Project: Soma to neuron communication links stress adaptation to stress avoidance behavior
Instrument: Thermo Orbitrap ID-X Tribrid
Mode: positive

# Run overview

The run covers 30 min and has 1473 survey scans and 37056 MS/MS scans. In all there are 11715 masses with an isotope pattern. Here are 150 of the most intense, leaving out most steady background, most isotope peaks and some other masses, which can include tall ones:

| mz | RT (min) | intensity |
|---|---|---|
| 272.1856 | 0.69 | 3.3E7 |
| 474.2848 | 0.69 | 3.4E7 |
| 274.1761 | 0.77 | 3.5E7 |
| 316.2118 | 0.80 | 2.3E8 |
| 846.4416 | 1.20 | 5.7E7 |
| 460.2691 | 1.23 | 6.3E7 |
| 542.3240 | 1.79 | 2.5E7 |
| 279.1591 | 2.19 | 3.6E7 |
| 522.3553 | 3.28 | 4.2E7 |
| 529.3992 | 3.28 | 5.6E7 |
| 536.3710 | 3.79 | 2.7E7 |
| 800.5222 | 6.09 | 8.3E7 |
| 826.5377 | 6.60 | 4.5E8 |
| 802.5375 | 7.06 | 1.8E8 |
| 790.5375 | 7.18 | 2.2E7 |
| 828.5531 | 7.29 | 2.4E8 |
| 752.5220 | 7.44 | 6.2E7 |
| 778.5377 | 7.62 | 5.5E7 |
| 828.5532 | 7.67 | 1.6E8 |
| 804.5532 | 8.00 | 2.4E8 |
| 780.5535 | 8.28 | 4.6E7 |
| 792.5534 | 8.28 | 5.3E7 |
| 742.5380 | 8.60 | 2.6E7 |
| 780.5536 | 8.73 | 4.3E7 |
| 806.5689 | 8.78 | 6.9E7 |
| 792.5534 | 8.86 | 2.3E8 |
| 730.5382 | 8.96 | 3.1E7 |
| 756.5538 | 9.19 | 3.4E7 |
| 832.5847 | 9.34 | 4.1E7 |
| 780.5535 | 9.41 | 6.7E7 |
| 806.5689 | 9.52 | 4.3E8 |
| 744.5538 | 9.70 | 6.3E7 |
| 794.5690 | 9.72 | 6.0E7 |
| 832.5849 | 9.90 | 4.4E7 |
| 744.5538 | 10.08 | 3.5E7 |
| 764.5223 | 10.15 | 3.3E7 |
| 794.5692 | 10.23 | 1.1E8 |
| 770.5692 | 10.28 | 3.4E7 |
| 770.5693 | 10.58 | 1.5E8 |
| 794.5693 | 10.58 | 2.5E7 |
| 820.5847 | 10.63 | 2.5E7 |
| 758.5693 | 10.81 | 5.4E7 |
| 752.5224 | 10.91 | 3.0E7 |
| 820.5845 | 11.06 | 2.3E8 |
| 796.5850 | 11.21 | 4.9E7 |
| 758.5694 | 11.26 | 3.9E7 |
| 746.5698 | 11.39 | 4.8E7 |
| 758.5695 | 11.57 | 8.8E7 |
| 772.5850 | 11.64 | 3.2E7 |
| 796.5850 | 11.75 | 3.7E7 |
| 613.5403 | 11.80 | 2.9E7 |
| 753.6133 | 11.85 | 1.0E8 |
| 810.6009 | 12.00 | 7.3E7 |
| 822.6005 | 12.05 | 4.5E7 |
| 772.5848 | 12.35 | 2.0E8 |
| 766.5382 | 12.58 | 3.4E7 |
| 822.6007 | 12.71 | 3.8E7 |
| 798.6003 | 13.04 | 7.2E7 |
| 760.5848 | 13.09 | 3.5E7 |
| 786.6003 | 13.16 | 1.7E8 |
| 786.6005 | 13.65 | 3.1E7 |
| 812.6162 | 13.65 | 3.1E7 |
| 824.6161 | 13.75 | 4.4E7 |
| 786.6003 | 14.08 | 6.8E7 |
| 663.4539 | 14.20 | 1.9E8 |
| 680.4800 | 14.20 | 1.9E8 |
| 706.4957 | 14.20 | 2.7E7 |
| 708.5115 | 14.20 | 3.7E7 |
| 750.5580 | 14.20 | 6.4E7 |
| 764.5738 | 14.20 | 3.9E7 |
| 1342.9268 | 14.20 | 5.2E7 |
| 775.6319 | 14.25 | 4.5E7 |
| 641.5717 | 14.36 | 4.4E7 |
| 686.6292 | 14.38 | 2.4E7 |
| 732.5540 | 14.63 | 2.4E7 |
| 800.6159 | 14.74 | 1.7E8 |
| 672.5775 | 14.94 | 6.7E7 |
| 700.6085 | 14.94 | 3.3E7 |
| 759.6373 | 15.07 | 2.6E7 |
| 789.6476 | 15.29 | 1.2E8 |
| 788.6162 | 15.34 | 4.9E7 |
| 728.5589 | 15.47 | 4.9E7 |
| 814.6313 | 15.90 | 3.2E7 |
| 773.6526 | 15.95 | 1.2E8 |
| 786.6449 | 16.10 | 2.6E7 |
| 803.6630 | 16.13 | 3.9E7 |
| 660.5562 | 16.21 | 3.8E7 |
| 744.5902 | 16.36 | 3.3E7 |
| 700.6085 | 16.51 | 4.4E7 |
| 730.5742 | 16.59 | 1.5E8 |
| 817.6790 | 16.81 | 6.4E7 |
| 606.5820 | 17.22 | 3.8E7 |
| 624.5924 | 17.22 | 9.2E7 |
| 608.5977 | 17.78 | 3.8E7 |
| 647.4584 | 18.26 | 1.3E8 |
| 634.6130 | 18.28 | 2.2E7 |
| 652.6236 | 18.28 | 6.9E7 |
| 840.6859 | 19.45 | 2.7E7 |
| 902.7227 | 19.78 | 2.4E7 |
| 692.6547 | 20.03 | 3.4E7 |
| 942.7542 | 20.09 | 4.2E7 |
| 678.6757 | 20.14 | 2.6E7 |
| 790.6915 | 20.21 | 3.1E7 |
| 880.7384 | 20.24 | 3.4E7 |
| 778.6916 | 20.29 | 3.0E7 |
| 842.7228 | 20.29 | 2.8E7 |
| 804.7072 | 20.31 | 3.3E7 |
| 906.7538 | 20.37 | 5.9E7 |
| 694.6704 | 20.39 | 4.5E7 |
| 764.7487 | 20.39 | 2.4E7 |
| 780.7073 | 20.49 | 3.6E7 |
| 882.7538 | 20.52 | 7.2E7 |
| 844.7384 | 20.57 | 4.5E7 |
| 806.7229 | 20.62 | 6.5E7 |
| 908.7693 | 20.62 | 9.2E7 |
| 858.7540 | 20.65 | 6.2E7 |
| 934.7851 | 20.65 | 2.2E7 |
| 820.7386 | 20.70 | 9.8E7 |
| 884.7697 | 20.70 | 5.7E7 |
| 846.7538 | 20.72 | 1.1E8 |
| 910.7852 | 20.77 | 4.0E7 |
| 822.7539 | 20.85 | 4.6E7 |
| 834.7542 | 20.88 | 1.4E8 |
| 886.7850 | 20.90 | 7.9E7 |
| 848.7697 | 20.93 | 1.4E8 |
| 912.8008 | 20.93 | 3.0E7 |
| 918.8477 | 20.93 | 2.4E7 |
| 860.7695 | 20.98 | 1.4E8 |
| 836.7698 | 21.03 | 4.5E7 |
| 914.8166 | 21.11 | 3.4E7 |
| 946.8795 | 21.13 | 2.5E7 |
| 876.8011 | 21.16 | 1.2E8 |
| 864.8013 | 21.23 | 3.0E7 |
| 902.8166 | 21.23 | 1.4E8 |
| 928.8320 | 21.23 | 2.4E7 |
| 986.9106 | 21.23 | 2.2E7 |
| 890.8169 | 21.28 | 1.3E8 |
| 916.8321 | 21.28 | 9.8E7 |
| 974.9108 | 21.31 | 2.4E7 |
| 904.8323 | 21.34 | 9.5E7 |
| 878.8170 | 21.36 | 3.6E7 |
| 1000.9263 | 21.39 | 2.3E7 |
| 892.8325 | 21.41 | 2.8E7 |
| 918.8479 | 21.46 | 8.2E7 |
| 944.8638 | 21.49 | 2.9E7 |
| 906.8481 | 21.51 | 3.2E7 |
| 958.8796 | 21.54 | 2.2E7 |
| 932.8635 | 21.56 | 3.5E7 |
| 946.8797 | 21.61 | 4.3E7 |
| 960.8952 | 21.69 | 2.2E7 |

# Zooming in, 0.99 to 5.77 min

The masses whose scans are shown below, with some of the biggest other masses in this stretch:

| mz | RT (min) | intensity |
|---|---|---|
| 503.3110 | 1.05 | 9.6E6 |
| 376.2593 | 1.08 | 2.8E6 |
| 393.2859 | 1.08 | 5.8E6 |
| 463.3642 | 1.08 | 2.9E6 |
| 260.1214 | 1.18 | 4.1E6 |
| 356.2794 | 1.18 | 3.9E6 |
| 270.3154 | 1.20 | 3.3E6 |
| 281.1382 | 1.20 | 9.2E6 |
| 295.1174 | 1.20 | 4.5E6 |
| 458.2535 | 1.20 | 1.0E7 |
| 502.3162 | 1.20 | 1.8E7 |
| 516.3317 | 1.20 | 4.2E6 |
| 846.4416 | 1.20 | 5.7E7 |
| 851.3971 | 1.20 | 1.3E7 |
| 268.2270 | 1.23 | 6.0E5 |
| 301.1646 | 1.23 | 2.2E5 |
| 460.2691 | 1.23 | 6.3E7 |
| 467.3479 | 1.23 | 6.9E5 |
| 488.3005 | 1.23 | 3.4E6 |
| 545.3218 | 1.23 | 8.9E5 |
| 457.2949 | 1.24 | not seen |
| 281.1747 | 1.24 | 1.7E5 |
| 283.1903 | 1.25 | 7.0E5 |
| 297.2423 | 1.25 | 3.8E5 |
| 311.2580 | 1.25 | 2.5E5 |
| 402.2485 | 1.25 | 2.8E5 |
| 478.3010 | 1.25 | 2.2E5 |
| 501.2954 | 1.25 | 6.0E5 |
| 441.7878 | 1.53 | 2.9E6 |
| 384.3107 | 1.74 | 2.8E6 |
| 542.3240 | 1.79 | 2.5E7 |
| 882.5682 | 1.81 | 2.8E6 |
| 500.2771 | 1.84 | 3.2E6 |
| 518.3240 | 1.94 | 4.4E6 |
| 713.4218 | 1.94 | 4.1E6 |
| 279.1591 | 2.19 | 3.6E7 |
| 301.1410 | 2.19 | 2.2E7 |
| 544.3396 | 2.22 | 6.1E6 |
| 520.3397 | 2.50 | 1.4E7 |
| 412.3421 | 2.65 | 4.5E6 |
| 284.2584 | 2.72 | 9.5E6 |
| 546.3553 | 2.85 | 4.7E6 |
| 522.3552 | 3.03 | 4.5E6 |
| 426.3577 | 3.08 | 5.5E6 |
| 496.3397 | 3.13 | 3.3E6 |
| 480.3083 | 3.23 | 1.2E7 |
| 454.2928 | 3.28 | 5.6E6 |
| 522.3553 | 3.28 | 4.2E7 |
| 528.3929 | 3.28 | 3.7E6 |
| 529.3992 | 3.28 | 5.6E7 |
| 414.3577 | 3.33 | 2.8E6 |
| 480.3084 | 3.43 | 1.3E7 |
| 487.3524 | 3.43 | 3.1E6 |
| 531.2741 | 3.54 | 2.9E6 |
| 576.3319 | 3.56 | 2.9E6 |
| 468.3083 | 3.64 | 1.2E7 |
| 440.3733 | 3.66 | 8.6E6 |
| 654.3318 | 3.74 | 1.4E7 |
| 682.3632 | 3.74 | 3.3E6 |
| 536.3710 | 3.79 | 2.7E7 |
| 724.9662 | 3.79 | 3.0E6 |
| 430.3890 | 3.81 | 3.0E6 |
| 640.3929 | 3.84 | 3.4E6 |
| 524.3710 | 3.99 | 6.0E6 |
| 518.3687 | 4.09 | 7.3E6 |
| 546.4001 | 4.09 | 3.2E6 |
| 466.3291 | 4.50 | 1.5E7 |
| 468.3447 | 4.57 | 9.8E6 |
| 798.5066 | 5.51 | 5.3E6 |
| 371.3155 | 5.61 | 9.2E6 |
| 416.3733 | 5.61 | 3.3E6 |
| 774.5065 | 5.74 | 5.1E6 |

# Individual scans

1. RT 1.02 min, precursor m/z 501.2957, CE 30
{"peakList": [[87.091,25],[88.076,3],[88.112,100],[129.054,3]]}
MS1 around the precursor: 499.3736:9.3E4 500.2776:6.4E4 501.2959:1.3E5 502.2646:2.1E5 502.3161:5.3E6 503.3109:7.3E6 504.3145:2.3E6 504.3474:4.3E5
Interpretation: Formula candidates: C28H41N2O6+ 0.79. If C28H41N2O6+: fragment formulas: 88.112 C5H14N+, 87.091 C4H11N2+.

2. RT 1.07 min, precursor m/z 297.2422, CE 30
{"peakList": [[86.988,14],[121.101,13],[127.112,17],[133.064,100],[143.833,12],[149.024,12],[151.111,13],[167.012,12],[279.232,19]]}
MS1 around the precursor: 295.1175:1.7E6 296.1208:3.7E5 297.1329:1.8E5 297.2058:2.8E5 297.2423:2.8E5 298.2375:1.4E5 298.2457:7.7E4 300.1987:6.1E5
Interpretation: Ion formula C18H33O3+; adduct and structure open. (p = 0.99).
Fragment ions:
  279.232 C18H31O2+ loss of H2O
  151.111 C10H15O+ loss of C8H18O2
  133.064 C9H9O+
  127.112 C8H15O+ loss of C10H18O2
  121.101 C9H13+ loss of C9H20O3

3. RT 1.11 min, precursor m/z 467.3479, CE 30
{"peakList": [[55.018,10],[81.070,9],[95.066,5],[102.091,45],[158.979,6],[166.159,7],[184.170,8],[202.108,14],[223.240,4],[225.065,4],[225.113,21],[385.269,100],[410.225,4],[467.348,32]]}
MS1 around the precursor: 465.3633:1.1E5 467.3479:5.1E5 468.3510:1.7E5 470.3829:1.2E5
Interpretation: Tentative composition C26H47N2O5+. Another ion of the same compound would help confirm this. (p = 0.73).
Fragment ions:
  467.348 C26H47N2O5+ precursor
  385.269 C20H37N2O5+ loss of C6H10
  225.113 C12H17O4+
  184.170 C11H22NO+
  166.159 C11H20N+
  102.091 C5H12NO+
  81.070 C6H9+
  55.018 C3H3O+

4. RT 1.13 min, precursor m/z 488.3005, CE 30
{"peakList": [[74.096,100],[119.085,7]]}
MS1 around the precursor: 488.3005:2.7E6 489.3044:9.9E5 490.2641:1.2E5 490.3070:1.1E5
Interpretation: Tentative composition C28H42NO6+. This scan alone may not settle the call. (p = 0.79).
Fragment ions:
  119.085 C9H11+
  74.096 C4H12N+

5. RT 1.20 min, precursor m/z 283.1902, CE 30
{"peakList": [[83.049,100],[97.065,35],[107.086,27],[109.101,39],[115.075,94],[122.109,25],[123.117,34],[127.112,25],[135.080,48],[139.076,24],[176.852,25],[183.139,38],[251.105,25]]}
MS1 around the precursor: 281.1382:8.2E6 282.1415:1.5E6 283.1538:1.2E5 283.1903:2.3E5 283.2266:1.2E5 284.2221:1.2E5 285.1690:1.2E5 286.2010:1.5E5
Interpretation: Ion formula C16H27O4+; adduct and structure open. (p = 0.95).
Fragment ions:
  135.080 C9H11O+ loss of C7H16O3
  127.112 C8H15O+ loss of C8H12O3
  123.117 C9H15+ loss of C7H12O4
  115.075 C6H11O2+ loss of C10H16O2
  109.101 C8H13+ loss of C8H14O4
  107.086 C8H11+ loss of C8H16O4
  97.065 C6H9O+ loss of C10H18O3
  83.049 C5H7O+

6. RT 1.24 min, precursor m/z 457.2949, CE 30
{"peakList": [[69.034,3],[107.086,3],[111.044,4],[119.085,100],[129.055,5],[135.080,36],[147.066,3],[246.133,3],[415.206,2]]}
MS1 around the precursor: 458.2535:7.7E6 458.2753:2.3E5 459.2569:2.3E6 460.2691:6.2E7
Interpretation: Precursor ion composition C28H41O5+; no structure assigned.
Fragment ions:
  135.080 C9H11O+
  129.055 C6H9O3+
  119.085 C9H11+

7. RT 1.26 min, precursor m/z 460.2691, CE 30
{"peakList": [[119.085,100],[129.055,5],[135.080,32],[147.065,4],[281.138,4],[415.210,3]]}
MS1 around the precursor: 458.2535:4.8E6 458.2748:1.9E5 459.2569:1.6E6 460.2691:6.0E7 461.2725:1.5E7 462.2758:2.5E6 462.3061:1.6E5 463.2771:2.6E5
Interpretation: Precursor ion composition C26H38NO6+; no structure assigned.
Fragment ions:
  135.080 C9H11O+
  129.055 C6H9O3+
  119.085 C9H11+

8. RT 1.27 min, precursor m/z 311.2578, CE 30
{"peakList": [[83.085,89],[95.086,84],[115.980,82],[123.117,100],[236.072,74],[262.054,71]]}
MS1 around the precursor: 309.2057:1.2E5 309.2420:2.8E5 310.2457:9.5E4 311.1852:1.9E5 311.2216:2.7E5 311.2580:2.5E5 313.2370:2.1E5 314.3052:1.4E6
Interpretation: Tentative composition C19H35O3+. (p = 0.67) The spectrum may be mixed.
Fragment ions:
  123.117 C9H15+ loss of C10H20O3
  95.086 C7H11+
  83.085 C6H11+

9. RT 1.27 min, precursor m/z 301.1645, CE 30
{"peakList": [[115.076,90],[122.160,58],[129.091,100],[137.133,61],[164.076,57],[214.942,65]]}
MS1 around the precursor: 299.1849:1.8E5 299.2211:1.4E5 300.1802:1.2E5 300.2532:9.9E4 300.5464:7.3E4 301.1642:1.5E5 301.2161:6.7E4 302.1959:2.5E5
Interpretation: Ion formula C15H25O6+; adduct and structure open. Another ion of the same compound would help confirm this. (p = 0.95).
Fragment ions:
  137.133 C10H17+ loss of C5H8O6
  129.091 C7H13O2+ loss of C8H12O4
  115.076 C6H11O2+ loss of C9H14O4

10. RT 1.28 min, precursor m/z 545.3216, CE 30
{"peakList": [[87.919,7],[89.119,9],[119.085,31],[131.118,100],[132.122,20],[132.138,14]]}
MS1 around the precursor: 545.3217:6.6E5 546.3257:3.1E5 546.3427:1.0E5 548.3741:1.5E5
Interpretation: By mass alone: 132.138 C7H18NO+, 131.118 C6H15N2O+, 119.085 C9H11+. Formula candidates: C30H45N2O7+ 0.37.

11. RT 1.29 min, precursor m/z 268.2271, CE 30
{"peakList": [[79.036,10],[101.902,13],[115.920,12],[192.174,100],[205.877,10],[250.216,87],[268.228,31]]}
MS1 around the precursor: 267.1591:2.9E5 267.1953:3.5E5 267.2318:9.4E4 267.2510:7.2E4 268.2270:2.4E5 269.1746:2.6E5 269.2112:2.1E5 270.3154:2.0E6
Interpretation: Ion formula C16H30NO2+; adduct and structure open. (p = 0.98).
Fragment ions:
  268.228 C16H30NO2+ precursor
  250.216 C16H28NO+ loss of H2O
  192.174 C13H22N+ loss of C3H8O2

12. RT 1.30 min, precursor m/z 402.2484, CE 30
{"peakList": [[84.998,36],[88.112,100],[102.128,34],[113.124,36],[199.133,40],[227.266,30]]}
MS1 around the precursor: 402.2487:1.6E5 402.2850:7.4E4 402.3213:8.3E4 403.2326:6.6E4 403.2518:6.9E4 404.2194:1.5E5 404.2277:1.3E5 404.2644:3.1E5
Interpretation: Tentative composition C20H36NO7+. Another ion of the same compound would help confirm this. (p = 0.72).
Fragment ions:
  199.133 C11H19O3+
  102.128 C6H16N+
  88.112 C5H14N+

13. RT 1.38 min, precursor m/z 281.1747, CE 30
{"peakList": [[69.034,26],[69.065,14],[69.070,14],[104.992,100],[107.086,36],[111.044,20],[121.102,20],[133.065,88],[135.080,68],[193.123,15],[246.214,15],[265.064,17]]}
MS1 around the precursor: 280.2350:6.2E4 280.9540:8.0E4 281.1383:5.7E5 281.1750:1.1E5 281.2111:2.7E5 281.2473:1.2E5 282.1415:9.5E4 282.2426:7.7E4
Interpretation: Ion formula C16H25O4+; adduct and structure open. (p = 0.96) The spectrum may be mixed.
Fragment ions:
  193.123 C12H17O2+ loss of C4H8O2
  135.080 C9H11O+ loss of C7H14O3
  133.065 C9H9O+ loss of C7H16O3
  121.102 C9H13+ loss of C7H12O4
  111.044 C6H7O2+ loss of C10H18O2
  107.086 C8H11+ loss of C8H14O4
  69.070 C5H9+
  69.034 C4H5O+

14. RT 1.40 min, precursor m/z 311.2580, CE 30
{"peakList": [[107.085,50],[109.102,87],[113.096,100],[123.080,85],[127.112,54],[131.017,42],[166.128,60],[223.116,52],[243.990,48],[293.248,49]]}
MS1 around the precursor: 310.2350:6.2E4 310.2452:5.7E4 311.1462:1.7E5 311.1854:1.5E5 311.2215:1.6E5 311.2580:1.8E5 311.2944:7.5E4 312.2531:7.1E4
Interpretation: Ion formula C19H35O3+; adduct and structure open. (p = 0.93).
Fragment ions:
  127.112 C8H15O+ loss of C11H20O2
  123.080 C8H11O+ loss of C11H24O2
  113.096 C7H13O+ loss of C12H22O2
  109.102 C8H13+
  107.085 C8H11+
Possible structures for C19H34O3 [M+H]+ (probability):
  Marliolide, CCCCCCCCCCCCCC=C1C(=O)OC(C)C1O (0.10)
  Majoranolide, CCCCCCCCCCCCCC=C1CC(O)COC1=O (0.08)
  not listed (0.82)

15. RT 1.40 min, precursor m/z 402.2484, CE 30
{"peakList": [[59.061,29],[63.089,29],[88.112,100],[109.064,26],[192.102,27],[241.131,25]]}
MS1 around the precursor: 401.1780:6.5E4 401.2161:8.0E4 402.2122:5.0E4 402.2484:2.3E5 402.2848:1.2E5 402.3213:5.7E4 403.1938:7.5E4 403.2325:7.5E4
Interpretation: Tentative composition C20H36NO7+. Another ion of the same compound would help confirm this. (p = 0.64) The spectrum may be mixed.
Fragment ions:
  241.131 C12H19NO4+•
  192.102 C11H14NO2+
  109.064 C7H9O+
  88.112 C5H14N+

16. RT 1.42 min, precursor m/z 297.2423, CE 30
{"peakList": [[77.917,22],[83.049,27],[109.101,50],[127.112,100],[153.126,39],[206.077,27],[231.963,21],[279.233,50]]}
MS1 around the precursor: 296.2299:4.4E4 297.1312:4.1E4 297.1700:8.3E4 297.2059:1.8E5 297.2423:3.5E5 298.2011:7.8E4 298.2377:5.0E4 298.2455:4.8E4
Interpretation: Ion formula C18H33O3+; adduct and structure open. (p = 0.99).
Fragment ions:
  127.112 C8H15O+ loss of C10H18O2
  109.101 C8H13+ loss of C10H20O3
  83.049 C5H7O+

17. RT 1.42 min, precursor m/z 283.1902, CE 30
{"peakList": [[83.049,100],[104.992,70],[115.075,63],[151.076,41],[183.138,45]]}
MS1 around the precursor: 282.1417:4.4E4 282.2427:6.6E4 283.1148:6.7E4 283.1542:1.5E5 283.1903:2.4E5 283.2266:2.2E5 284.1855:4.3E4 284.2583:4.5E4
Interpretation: Tentative composition C16H27O4+. (p = 0.90) The spectrum may be mixed.
Fragment ions:
  183.138 C11H19O2+ loss of C5H8O2
  151.076 C9H11O2+ loss of C7H16O2
  115.075 C6H11O2+ loss of C10H16O2
  83.049 C5H7O+

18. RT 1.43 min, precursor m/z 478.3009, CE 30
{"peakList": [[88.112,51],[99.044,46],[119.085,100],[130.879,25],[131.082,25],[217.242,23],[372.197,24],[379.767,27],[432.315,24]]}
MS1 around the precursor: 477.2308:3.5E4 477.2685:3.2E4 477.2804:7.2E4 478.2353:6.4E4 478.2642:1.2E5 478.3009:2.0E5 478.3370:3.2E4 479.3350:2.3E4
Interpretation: By mass alone: 131.082 C5H11N2O2+, 119.085 C9H11+, 99.044 C5H7O2+, 88.112 C5H14N+. The spectrum may be mixed.

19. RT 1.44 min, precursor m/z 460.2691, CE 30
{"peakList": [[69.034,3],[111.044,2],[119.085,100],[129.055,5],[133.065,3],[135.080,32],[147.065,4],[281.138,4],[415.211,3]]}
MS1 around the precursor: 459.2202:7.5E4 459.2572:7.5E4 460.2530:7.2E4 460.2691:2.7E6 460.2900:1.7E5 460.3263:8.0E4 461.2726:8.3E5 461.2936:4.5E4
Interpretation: Precursor ion composition C26H38NO6+; no structure assigned.
Fragment ions:
  135.080 C9H11O+
  129.055 C6H9O3+
  119.085 C9H11+

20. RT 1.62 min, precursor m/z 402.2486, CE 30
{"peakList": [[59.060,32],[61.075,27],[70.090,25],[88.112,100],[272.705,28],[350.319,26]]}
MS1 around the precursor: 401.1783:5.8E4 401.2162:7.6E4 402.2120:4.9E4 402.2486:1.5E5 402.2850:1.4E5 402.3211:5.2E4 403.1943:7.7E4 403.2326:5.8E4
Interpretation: Tentative composition C20H36NO7+. This scan alone may not settle the call. Much of the strong signal is not assigned to this ion. The spectrum may be mixed.

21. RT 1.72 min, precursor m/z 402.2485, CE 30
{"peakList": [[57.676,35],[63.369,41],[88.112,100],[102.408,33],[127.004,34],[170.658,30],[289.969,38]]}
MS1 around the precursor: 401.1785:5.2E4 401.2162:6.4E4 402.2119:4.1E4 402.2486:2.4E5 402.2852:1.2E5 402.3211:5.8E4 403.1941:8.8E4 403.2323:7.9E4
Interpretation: Tentative composition C20H36NO7+. This scan alone may not settle the call. Much of the strong signal is not assigned to this ion.

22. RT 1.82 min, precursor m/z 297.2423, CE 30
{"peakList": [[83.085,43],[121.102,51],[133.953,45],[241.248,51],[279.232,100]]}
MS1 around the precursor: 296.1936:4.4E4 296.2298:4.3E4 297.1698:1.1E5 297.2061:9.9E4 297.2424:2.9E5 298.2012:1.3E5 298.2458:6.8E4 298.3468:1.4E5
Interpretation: Likely formula C18H32O3 ([M+H]+, ion C18H33O3+). (p = 0.73). Class: Fatty Acyls.
Fragment ions:
  279.232 C18H31O2+ loss of H2O
  121.102 C9H13+ loss of C9H20O3
  83.085 C6H11+

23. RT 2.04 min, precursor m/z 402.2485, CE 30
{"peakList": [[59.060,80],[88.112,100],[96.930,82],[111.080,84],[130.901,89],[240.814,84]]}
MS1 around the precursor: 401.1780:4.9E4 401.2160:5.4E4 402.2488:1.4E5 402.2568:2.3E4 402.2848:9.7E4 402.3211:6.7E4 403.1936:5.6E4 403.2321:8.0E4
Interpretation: Tentative composition C20H36NO7+. Another ion of the same compound would help confirm this. Much of the strong signal is not assigned to this ion. The spectrum may be mixed.

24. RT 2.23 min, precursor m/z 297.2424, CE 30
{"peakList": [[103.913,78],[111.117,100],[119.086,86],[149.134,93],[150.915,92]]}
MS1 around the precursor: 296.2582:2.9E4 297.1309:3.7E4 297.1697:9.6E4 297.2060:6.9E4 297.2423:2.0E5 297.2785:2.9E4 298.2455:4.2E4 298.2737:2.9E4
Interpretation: Tentative composition C18H33O3+. The spectrum may be mixed.

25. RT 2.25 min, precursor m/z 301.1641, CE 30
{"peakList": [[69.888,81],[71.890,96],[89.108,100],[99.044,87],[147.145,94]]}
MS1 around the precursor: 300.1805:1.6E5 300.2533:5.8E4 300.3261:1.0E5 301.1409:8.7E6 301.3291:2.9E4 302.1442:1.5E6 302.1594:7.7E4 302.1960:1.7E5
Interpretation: Tentative composition C15H25O6+. Another ion of the same compound would help confirm this. The spectrum may be mixed.

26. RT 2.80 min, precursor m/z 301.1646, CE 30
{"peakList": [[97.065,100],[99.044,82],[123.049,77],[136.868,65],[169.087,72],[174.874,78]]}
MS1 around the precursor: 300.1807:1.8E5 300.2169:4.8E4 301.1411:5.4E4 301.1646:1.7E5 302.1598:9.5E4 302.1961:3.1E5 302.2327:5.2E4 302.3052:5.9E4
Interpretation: Tentative composition C15H25O6+. Another ion of the same compound would help confirm this.

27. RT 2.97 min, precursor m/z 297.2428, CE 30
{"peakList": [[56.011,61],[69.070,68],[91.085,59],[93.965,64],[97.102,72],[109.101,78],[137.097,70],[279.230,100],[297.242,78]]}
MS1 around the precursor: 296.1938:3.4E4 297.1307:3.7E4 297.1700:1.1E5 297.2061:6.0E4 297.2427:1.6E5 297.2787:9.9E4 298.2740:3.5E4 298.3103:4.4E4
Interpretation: Tentative composition C18H33O3+. (p = 0.67) The spectrum may be mixed.
Fragment ions:
  297.242 C18H33O3+ precursor
  279.230 C18H31O2+ loss of H2O
  137.097 C9H13O+ loss of C9H20O2
  109.101 C8H13+ loss of C10H20O3
  97.102 C7H13+
  69.070 C5H9+
Possible structures for C18H32O3 [M+H]+ (probability):
  Pseudopyronine b, CCCCCCCC1CC(O)=C(CCCCCC)C(=O)O1 (0.10)
  not listed (0.90)

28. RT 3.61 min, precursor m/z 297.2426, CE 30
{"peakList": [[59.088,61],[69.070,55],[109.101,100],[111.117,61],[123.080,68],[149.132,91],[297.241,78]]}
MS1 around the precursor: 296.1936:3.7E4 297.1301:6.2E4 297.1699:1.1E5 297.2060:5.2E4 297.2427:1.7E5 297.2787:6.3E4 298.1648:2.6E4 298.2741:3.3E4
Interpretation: Tentative composition C18H33O3+. (p = 0.80) The spectrum may be mixed.
Fragment ions:
  297.241 C18H33O3+ precursor
  149.132 C11H17+ loss of C7H16O3
  123.080 C8H11O+ loss of C10H22O2
  111.117 C8H15+ loss of C10H18O3
  109.101 C8H13+ loss of C10H20O3
  69.070 C5H9+
Possible structures for C18H32O3 [M+H]+ (probability):
  CCOC1(C(=O)C2CC(C)(C)OC2(C)C)CCCC(C)C1 (0.07)
  2,2-bis(3,5-dimethylcyclohexyl)-2-hydroxyacetic acid, CC1CC(C)CC(C(O)(C(=O)O)C2CC(C)CC(C)C2)C1 (0.06)
  CCC(=O)C(C)=CC(C)CC(C)(CC(C)CC)OC(C)=O (in silico) (0.03)
  not listed (0.84)

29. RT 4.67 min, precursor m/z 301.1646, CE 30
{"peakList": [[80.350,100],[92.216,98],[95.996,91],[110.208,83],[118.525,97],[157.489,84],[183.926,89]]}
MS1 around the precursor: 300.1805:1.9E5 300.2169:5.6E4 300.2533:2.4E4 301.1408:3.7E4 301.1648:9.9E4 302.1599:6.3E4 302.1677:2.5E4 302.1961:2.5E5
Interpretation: Tentative composition C15H25O6+. Another ion of the same compound would help confirm this. Much of the strong signal is not assigned to this ion.

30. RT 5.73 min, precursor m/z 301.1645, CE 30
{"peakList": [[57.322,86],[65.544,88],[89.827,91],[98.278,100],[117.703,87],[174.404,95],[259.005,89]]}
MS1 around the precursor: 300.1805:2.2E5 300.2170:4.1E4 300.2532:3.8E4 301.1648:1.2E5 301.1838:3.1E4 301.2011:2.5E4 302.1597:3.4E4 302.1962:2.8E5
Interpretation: Tentative composition C15H25O6+. Another ion of the same compound would help confirm this. Much of the strong signal is not assigned to this ion.

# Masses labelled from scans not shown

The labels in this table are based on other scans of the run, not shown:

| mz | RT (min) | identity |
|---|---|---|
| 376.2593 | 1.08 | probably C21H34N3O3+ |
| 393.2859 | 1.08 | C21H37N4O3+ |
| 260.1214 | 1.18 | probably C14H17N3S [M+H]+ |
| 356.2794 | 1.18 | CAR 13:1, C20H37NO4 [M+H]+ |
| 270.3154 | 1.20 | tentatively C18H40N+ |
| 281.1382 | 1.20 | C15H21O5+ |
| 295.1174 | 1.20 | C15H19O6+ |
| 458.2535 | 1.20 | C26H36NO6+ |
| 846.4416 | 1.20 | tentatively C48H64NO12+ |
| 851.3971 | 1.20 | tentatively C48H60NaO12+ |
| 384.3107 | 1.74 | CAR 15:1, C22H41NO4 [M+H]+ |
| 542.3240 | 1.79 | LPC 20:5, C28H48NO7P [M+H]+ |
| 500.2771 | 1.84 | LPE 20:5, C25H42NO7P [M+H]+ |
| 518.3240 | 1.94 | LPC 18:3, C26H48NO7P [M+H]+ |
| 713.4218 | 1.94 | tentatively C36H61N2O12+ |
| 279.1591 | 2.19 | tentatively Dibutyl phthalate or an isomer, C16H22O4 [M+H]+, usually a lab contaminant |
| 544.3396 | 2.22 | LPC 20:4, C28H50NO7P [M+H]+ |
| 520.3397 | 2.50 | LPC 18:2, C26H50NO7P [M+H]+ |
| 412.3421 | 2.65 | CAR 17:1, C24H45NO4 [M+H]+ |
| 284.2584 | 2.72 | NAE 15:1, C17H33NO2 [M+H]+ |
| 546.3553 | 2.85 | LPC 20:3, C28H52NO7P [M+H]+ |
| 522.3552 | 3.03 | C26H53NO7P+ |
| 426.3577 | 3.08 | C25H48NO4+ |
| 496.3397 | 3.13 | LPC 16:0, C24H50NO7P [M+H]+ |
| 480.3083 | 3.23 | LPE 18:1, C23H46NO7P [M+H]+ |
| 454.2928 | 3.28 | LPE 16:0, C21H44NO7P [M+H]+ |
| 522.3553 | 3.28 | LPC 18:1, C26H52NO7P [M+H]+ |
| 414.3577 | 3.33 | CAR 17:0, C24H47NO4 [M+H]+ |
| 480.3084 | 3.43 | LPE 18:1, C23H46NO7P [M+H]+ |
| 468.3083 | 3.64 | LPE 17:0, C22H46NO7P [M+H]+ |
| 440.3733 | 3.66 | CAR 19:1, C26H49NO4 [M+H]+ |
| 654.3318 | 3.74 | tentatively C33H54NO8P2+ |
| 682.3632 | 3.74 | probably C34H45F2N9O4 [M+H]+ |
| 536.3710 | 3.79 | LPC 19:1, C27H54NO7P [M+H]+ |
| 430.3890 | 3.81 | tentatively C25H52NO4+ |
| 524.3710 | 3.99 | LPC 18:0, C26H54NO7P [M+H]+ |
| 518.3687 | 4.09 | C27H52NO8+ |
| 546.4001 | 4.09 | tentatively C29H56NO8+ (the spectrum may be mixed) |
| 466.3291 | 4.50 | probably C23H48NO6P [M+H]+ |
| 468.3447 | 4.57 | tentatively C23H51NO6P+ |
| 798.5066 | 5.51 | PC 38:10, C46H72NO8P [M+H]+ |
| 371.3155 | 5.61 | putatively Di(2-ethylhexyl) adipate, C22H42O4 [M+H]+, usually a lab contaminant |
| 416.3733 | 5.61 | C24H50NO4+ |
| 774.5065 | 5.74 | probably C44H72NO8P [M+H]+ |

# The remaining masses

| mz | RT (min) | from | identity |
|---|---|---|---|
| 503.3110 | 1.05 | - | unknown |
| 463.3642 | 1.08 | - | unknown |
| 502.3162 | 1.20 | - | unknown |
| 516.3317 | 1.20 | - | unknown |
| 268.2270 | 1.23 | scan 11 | C16H30NO2+ |
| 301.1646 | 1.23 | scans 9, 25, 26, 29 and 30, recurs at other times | probably C15H25O6+ (perhaps background, or a peak's tail) |
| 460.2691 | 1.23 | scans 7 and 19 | C26H38NO6+ |
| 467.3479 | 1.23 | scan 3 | tentatively C26H47N2O5+ |
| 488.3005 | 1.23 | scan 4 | tentatively C28H42NO6+ |
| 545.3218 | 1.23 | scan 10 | unknown |
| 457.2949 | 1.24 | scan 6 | C28H41O5+ (not in the survey scan, so doubtful) |
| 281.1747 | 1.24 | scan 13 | C16H25O4+ (the spectrum may be mixed) |
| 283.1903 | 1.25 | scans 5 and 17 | C16H27O4+ |
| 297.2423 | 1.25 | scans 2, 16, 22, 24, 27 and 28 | probably C18H32O3 [M+H]+ |
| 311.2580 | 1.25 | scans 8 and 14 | tentatively C19H35O3+ (the spectrum may be mixed) |
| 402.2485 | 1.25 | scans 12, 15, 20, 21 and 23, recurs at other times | tentatively C20H36NO7+ (perhaps background, or a peak's tail) |
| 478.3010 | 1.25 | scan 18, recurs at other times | unknown (perhaps background, or a peak's tail) |
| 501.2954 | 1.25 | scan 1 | unknown |
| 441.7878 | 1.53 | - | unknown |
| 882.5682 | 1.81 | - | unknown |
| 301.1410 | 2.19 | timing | probably [M+Na]+ of the molecule that gives 279.1591 (tentatively Dibutyl phthalate or an isomer), usually a lab contaminant |
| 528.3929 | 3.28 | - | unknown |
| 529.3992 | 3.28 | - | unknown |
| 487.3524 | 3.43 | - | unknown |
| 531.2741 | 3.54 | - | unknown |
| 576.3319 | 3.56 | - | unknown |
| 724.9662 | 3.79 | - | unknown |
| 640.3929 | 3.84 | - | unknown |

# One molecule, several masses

- At 2.19 min, 2 masses probably come from one molecule, tentatively Dibutyl phthalate or an isomer (C16H22O4), usually a lab contaminant: 279.1591 [M+H]+ and 301.1410 [M+Na]+.